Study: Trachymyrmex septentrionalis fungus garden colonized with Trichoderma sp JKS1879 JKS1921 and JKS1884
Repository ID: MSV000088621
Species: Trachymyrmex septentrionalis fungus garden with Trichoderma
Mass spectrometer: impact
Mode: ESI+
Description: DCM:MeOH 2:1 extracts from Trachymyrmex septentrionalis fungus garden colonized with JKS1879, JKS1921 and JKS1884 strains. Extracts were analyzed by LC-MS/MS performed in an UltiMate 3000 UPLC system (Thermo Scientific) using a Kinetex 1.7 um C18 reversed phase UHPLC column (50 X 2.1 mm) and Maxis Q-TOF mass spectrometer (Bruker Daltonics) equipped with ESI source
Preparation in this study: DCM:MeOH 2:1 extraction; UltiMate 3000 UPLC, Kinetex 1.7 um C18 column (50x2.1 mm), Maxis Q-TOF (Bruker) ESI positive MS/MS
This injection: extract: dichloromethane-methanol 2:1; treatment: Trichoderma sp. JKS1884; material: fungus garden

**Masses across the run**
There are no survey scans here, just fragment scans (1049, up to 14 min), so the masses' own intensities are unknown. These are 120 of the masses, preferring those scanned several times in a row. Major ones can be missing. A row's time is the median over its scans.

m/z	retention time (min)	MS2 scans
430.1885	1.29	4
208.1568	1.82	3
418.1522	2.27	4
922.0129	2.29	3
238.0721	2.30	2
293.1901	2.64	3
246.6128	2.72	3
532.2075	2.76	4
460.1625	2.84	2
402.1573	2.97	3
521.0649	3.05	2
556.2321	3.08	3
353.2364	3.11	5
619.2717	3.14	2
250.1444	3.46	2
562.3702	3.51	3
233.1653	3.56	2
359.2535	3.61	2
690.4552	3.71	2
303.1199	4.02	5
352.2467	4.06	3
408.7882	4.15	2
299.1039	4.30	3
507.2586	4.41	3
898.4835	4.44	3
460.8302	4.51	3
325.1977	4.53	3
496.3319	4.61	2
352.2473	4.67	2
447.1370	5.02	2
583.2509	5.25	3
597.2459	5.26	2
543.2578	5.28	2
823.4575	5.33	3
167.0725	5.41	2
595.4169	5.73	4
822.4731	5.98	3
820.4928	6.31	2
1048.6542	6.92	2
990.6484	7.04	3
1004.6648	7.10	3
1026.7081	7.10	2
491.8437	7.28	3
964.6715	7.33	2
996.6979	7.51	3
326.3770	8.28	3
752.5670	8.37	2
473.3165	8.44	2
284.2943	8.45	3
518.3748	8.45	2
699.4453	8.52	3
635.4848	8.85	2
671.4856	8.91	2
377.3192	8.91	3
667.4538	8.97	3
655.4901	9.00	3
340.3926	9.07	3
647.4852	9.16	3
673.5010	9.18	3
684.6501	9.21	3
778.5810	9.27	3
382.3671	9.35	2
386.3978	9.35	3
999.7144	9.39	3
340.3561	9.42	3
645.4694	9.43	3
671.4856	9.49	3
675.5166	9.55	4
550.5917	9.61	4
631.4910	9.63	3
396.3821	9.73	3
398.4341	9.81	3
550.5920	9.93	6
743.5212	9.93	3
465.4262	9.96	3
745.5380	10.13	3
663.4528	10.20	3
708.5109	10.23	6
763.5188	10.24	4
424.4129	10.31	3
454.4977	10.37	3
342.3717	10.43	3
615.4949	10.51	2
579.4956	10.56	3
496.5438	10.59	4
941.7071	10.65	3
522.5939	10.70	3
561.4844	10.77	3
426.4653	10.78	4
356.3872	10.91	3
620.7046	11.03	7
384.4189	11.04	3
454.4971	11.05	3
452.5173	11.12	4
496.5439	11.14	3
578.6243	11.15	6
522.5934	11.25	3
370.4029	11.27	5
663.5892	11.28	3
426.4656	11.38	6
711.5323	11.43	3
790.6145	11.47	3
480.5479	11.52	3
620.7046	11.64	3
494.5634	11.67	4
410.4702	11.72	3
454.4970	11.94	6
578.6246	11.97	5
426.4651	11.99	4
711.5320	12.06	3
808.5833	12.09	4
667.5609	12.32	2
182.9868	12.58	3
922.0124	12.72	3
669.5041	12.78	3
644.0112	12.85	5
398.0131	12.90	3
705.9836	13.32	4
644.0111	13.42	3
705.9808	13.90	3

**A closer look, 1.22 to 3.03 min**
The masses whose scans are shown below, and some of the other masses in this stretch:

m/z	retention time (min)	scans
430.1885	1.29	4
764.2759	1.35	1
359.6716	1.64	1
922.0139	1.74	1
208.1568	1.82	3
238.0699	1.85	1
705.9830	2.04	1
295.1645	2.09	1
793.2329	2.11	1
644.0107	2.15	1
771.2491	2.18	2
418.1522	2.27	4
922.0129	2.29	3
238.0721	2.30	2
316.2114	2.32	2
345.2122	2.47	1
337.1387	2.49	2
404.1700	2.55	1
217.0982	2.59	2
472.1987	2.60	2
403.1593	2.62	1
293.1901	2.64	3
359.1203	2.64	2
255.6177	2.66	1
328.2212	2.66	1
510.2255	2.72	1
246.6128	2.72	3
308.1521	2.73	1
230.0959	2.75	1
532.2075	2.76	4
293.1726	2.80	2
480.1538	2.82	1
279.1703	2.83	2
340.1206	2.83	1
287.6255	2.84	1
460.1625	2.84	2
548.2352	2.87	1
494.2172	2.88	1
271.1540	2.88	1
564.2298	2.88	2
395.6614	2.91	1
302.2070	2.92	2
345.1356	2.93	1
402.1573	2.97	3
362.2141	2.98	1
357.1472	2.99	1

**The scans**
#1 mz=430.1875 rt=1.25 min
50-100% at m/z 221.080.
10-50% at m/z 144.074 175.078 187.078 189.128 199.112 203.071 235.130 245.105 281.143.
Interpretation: No annotation.

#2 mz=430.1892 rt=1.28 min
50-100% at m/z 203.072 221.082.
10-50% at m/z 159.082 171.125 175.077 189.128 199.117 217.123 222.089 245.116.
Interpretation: Unassigned.

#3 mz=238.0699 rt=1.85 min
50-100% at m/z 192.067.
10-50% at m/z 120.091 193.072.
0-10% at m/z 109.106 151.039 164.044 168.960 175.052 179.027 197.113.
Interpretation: Best ion formula, uncertain: C11H12NO5+. A better scan would help confirm this.
Peak formulas, by exact mass:
151.039 C8H7O3+ (C3H5NO2 lost)
192.067 C10H10NO3+ (CH2O2 lost)

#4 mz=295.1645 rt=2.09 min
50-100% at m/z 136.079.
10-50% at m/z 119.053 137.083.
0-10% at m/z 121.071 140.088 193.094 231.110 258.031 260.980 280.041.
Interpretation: Ion formula C15H23N2O4+; adduct and structure open. Much of the strong signal is not assigned to this ion.

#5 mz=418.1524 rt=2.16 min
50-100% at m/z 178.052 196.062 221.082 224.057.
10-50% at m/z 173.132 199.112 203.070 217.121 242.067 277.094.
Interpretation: Candidate ion formulas, none certain: C18H28NO8S+, score 0.26.

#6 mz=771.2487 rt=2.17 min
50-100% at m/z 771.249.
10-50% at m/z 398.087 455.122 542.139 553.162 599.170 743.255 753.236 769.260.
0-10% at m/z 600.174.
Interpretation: Precursor loses CO to 743.255.

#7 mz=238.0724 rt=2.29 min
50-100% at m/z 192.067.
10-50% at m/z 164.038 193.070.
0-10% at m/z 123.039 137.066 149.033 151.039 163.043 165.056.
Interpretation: C11H12NO5+; most likely C11H11NO5 as [M+H]+. No structure assigned. A better scan would help confirm this.
Peak formulas, by exact mass:
151.039 C8H7O3+ (C3H5NO2 lost)
165.056 C9H9O3+ (C2H3NO2 lost)
192.067 C10H10NO3+ (CH2O2 lost)
Structure candidates for C11H11NO5 [M+H]+, most likely first:
CC(C(=O)O)N1Cc2c(O)cc(O)cc2C1=O (in silico), p=0.15
none of these, p=0.85

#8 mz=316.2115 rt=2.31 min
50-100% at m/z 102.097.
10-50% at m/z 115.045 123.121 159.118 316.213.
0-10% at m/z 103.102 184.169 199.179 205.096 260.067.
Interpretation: Ion formula C16H30NO5+; adduct and structure open. A better scan would help confirm this. Much of the strong signal is not assigned to this ion.

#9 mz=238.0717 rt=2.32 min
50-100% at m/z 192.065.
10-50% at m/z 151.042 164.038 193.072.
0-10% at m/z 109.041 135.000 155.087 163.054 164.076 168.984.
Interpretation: C11H12NO5+; most likely C11H11NO5 as [M+H]+. No structure assigned. A better scan would help confirm this.
Peak formulas, by exact mass:
192.065 C10H10NO3+ (CH2O2 lost)
Structure candidates for C11H11NO5 [M+H]+, most likely first:
CC(C(=O)O)N1Cc2c(O)cc(O)cc2C1=O (in silico), p=0.17
none of these, p=0.83

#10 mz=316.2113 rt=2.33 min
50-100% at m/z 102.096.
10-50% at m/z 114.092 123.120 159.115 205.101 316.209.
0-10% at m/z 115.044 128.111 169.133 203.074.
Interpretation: Best ion formula, uncertain: C16H30NO5+. A better scan would help confirm this. Much of the strong signal is not assigned to this ion.

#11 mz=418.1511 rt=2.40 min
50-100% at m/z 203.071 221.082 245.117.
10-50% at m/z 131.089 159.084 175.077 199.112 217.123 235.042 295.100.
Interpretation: Not annotated.

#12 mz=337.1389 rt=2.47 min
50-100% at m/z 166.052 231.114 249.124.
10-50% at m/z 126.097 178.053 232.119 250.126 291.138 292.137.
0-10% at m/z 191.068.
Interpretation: C16H21N2O6+; most likely C16H20N2O6 as [M+H]+. No structure assigned.
Peak formulas, by exact mass:
166.052 C11H6N2+•
191.068 C6H11N2O5+ (C10H10O lost)
231.114 C13H15N2O2+ (C3H6O4 lost)
249.124 C13H17N2O3+ (C3H4O3 lost)

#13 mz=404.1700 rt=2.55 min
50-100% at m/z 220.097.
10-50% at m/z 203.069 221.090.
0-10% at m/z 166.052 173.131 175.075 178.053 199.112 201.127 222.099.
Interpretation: Best ion formula, uncertain: C21H26NO7+.
Peak formulas, by exact mass:
166.052 C8H8NO3+
175.075 C11H11O2+
199.112 C14H15O+
201.127 C14H17O+
220.097 C12H14NO3+ (C9H12O4 lost)
Structure candidates for C21H25NO7 [M+H]+, most likely first:
COc1c2c(cc3c1C(C1=C(O)OC4(CCCCC4)OC1=O)N(C)CC3)OCO2, p=0.29
none of these, p=0.71

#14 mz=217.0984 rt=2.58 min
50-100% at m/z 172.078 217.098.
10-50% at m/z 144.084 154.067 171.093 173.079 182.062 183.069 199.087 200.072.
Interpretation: C12H13N2O2+; most likely C12H12N2O2 as [M+H]+. No structure assigned.

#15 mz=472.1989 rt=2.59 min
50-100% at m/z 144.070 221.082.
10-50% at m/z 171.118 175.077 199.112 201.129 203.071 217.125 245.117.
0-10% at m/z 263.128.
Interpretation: Fragments with one fitting formula: 171.118 C13H15+.

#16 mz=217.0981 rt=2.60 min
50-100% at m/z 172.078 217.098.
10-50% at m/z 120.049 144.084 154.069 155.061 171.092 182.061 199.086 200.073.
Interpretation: C12H13N2O2+; most likely C12H12N2O2 as [M+H]+. No structure assigned.

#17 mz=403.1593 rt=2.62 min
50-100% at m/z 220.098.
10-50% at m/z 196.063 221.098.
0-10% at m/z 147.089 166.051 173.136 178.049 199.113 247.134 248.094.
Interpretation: Candidate ion formulas, none certain: C19H23N4O6+, score 0.10.

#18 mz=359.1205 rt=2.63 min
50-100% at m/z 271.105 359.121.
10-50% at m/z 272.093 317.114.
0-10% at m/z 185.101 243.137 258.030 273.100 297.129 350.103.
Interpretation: Best ion formula, uncertain: C16H20N2NaO6+. This ion alone may not settle the call.

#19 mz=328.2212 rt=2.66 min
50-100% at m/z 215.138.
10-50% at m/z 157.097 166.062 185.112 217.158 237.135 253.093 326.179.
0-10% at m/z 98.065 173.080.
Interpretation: Best ion formula, uncertain: C16H30N3O4+. A better scan would help confirm this.

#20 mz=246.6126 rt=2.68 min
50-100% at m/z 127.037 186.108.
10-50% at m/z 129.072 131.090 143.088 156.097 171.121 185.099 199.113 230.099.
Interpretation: Not annotated.

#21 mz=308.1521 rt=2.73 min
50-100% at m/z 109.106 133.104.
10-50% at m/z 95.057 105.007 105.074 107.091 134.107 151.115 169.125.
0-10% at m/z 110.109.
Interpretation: C13H26NO5S+; most likely C13H25NO5S as [M+H]+. No structure assigned. Much of the strong signal is not assigned to this ion.

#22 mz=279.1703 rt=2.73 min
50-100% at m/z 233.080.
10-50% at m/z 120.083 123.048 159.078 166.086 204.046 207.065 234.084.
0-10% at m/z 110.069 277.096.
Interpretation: Ion formula C15H23N2O3+; adduct and structure open. A better scan would help confirm this. Much of the strong signal is not assigned to this ion.

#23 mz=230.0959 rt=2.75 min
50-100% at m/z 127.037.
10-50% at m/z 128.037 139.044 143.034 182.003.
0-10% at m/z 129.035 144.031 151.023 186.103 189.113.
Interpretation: Best ion formula, uncertain: C9H16N3O2S+.

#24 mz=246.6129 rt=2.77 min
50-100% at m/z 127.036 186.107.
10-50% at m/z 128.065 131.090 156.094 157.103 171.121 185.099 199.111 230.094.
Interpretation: No confident match or formula.

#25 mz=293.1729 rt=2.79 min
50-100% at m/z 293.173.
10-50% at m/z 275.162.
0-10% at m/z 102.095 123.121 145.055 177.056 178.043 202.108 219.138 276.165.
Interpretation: Best ion formula, uncertain: C15H26NaO4+. A better scan would help confirm this.
Peak formulas, by exact mass:
275.162 C15H24NaO3+ (H2O lost)
293.173 precursor

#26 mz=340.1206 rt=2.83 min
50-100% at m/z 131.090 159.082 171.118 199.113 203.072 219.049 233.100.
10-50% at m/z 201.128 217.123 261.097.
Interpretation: Best ion formula, uncertain: C16H22NO5S+.
Peak formulas, by exact mass:
131.090 C7H15S+
159.082 C11H11O+ (C5H11NO4S lost)
171.118 C13H15+ (C3H7NO5S lost)
199.113 C14H15O+ (C2H7NO4S lost)
201.128 C14H17O+ (C2H5NO4S lost)
203.072 C12H11O3+ (C4H11NO2S lost)
217.123 C14H17O2+ (C2H5NO3S lost)
219.049 C12H11O2S+ (C4H11NO3 lost)
233.100 C14H17OS+ (C2H5NO4 lost)
261.097 C15H17O2S+ (CH5NO3 lost)

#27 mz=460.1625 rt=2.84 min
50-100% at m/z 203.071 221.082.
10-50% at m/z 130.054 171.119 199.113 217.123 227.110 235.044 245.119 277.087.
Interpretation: Best ion formula, uncertain: C20H30NO9S+.
Peak formulas, by exact mass:
171.119 C13H15+
199.113 C14H15O+
203.071 C12H11O3+
217.123 C14H17O2+
221.082 C12H13O4+
227.110 C12H19O2S+
235.044 C12H11O3S+
245.119 C15H17O3+
277.087 C18H13O3+

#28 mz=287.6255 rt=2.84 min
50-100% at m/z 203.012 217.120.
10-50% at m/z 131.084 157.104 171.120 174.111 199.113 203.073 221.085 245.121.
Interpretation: Unknown.

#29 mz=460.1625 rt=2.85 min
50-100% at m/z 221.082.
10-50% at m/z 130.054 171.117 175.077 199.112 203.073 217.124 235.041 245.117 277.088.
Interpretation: Best ion formula, uncertain: C20H30NO9S+.
Peak formulas, by exact mass:
171.117 C13H15+
175.077 C11H11O2+
199.112 C14H15O+
203.073 C12H11O3+
217.124 C14H17O2+
221.082 C12H13O4+
245.117 C15H17O3+
277.088 C18H13O3+

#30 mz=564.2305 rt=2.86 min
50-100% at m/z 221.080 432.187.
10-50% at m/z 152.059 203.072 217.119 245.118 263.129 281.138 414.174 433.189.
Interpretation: Best ion formula, uncertain: C25H34N5O10+.
Peak formulas, by exact mass:
152.059 C7H8N2O2+•
203.072 C12H11O3+
217.119 C9H17N2O4+
221.080 C10H11N3O3+•
245.118 C15H17O3+
281.138 C10H21N2O7+

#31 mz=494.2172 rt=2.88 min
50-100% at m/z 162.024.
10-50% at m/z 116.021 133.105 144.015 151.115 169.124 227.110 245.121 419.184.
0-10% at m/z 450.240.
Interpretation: C20H36N3O9S+; most likely C20H35N3O9S as [M+H]+. No structure assigned. Class: Carboxylic acids and derivatives.
Peak formulas, by exact mass:
133.105 C7H17S+
162.024 C8H6N2S+•
169.124 C10H17O2+
227.110 C12H19O2S+
245.121 C12H21O3S+
419.184 C18H31N2O7S+ (C2H5NO2 lost)
Structure candidates for C20H35N3O9S [M+H]+, most likely first:
NC(CCC(=O)NC(CSC(CCCCCCCO)CC(=O)O)C(=O)NCC(=O)O)C(=O)O (in silico), p=0.18
none of these, p=0.82

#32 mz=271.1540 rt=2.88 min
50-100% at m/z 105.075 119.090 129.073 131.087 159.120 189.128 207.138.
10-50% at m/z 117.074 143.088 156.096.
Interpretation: C14H23O5+; most likely C14H22O5 as [M+H]+. No structure assigned. Much of the strong signal is not assigned to this ion.

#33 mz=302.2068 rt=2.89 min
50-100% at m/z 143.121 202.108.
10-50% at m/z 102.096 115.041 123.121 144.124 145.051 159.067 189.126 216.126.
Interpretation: Ion formula C14H28N3O4+; adduct and structure open. A better scan would help confirm this. Much of the strong signal is not assigned to this ion.

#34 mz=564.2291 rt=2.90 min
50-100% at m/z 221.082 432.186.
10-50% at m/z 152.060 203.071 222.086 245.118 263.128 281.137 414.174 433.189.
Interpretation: Best ion formula, uncertain: C25H34N5O10+.
Peak formulas, by exact mass:
152.060 C7H8N2O2+•
203.071 C12H11O3+
245.118 C15H17O3+
281.137 C10H21N2O7+
414.174 C17H26N4O8+•
432.186 C19H30NO10+ (C6H4N4 lost)

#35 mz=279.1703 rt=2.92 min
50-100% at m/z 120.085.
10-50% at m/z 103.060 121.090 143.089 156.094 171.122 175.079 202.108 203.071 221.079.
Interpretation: Ion formula C15H23N2O3+; adduct and structure open. Much of the strong signal is not assigned to this ion.

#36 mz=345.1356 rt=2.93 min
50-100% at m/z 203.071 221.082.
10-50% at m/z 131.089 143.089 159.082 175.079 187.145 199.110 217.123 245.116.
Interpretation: No annotation.

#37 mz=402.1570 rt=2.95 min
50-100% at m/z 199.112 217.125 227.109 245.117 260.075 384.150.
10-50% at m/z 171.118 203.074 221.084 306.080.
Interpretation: C18H28NO7S+; most likely C18H27NO7S as [M+H]+. No structure assigned.
Peak formulas, by exact mass:
171.118 C13H15+
199.112 C14H15O+
203.074 C9H15O3S+ (C9H13NO4 lost)
217.125 C14H17O2+ (C4H11NO5S lost)
227.109 C15H15O2+
245.117 C15H17O3+
306.080 C15H16NO4S+
384.150 C18H26NO6S+ (H2O lost)

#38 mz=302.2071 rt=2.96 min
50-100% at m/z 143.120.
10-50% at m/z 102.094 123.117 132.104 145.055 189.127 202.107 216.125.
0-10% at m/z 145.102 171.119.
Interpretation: C14H28N3O4+; most likely C14H27N3O4 as [M+H]+. No structure assigned. A better scan would help confirm this.
Peak formulas, by exact mass:
123.117 C9H15+ (C5H13N3O4 lost)
132.104 C6H14NO2+ (C8H14N2O2 lost)
143.120 C7H15N2O+ (C7H13NO3 lost)
145.102 C11H13+
171.119 C13H15+
189.127 C11H15N3+•
216.125 C10H18NO4+ (C4H10N2 lost)
Structure candidates for C14H27N3O4 [M+H]+, most likely first:
Gly-Ile-Ile, CCC(C)C(NC(=O)C(NC(=O)CN)C(C)CC)C(=O)O, p=0.11
Gly-Ile-Leu, CCC(C)C(NC(=O)CN)C(=O)NC(CC(C)C)C(=O)O, p=0.08
Gly-Leu-Leu, CC(C)CC(NC(=O)C(CC(C)C)NC(=O)CN)C(=O)O, p=0.07
Gly-Leu-Ile, CCC(C)C(NC(=O)C(CC(C)C)NC(=O)CN)C(=O)O, p=0.06
Ala-Val-Ile, CCC(C)C(NC(=O)C(NC(=O)C(C)N)C(C)C)C(=O)O, p=0.04
none of these, p=0.64

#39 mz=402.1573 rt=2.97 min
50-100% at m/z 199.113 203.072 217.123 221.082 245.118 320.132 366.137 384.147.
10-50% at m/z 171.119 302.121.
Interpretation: C18H28NO7S+; most likely C18H27NO7S as [M+H]+. No structure assigned.
Peak formulas, by exact mass:
199.113 C14H15O+
203.072 C12H11O3+
217.123 C14H17O2+ (C4H11NO5S lost)
221.082 C12H13O4+ (C6H15NO3S lost)
245.118 C15H17O3+
302.121 C17H20NO2S+
320.132 C17H22NO3S+
366.137 C18H24NO5S+ (2 H2O lost)
384.147 C18H26NO6S+ (H2O lost)

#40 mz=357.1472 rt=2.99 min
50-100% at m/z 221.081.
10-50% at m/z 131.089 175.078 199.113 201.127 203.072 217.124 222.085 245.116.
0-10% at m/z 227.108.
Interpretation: No annotation.

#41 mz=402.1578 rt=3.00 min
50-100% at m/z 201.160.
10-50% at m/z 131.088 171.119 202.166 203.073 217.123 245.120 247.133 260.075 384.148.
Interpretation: C18H28NO7S+; most likely C18H27NO7S as [M+H]+. No structure assigned. A better scan would help confirm this.
Peak formulas, by exact mass:
171.119 C13H15+
203.073 C12H11O3+
217.123 C14H17O2+ (C4H11NO5S lost)
247.133 C15H19O3+ (C3H9NO4S lost)
384.148 C18H26NO6S+ (H2O lost)

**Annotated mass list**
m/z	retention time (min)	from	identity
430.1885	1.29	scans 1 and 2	unassigned
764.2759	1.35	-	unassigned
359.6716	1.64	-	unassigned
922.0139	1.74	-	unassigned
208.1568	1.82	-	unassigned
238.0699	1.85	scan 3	tentatively C11H12NO5+
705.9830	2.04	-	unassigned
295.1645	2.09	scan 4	probably C15H23N2O4+ (the spectrum may be mixed)
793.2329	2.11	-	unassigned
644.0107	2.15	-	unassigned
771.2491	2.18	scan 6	unassigned
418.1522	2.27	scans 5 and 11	unassigned
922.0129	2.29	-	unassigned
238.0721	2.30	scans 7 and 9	probably C11H11NO5 [M+H]+
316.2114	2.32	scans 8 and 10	probably C16H30NO5+ (the spectrum may be mixed)
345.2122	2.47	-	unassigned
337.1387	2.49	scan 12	probably C16H20N2O6 [M+H]+
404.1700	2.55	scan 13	tentatively C21H26NO7+
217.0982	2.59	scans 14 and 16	probably C12H12N2O2 [M+H]+
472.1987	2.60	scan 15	unassigned
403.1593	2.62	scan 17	unassigned
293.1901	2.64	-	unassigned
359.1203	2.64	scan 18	tentatively C16H20N2NaO6+
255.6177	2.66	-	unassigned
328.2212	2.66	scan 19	tentatively C16H30N3O4+
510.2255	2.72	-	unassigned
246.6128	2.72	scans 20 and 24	unassigned
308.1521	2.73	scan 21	probably C13H25NO5S [M+H]+ (the spectrum may be mixed)
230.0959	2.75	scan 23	tentatively C9H16N3O2S+
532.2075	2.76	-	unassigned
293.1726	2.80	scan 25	tentatively C15H26NaO4+
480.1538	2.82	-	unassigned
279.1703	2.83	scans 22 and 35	probably C15H23N2O3+ (the spectrum may be mixed)
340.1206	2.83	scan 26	tentatively C16H22NO5S+
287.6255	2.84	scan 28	unassigned
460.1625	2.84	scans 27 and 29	tentatively C20H30NO9S+
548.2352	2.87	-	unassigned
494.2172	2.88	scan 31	probably C20H35N3O9S [M+H]+
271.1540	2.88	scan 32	probably C14H22O5 [M+H]+ (the spectrum may be mixed)
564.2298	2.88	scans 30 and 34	tentatively C25H34N5O10+
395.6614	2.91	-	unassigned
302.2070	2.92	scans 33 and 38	probably C14H27N3O4 [M+H]+
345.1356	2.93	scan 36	unassigned
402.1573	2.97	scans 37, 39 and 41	probably C18H27NO7S [M+H]+
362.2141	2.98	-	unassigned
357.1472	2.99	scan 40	unassigned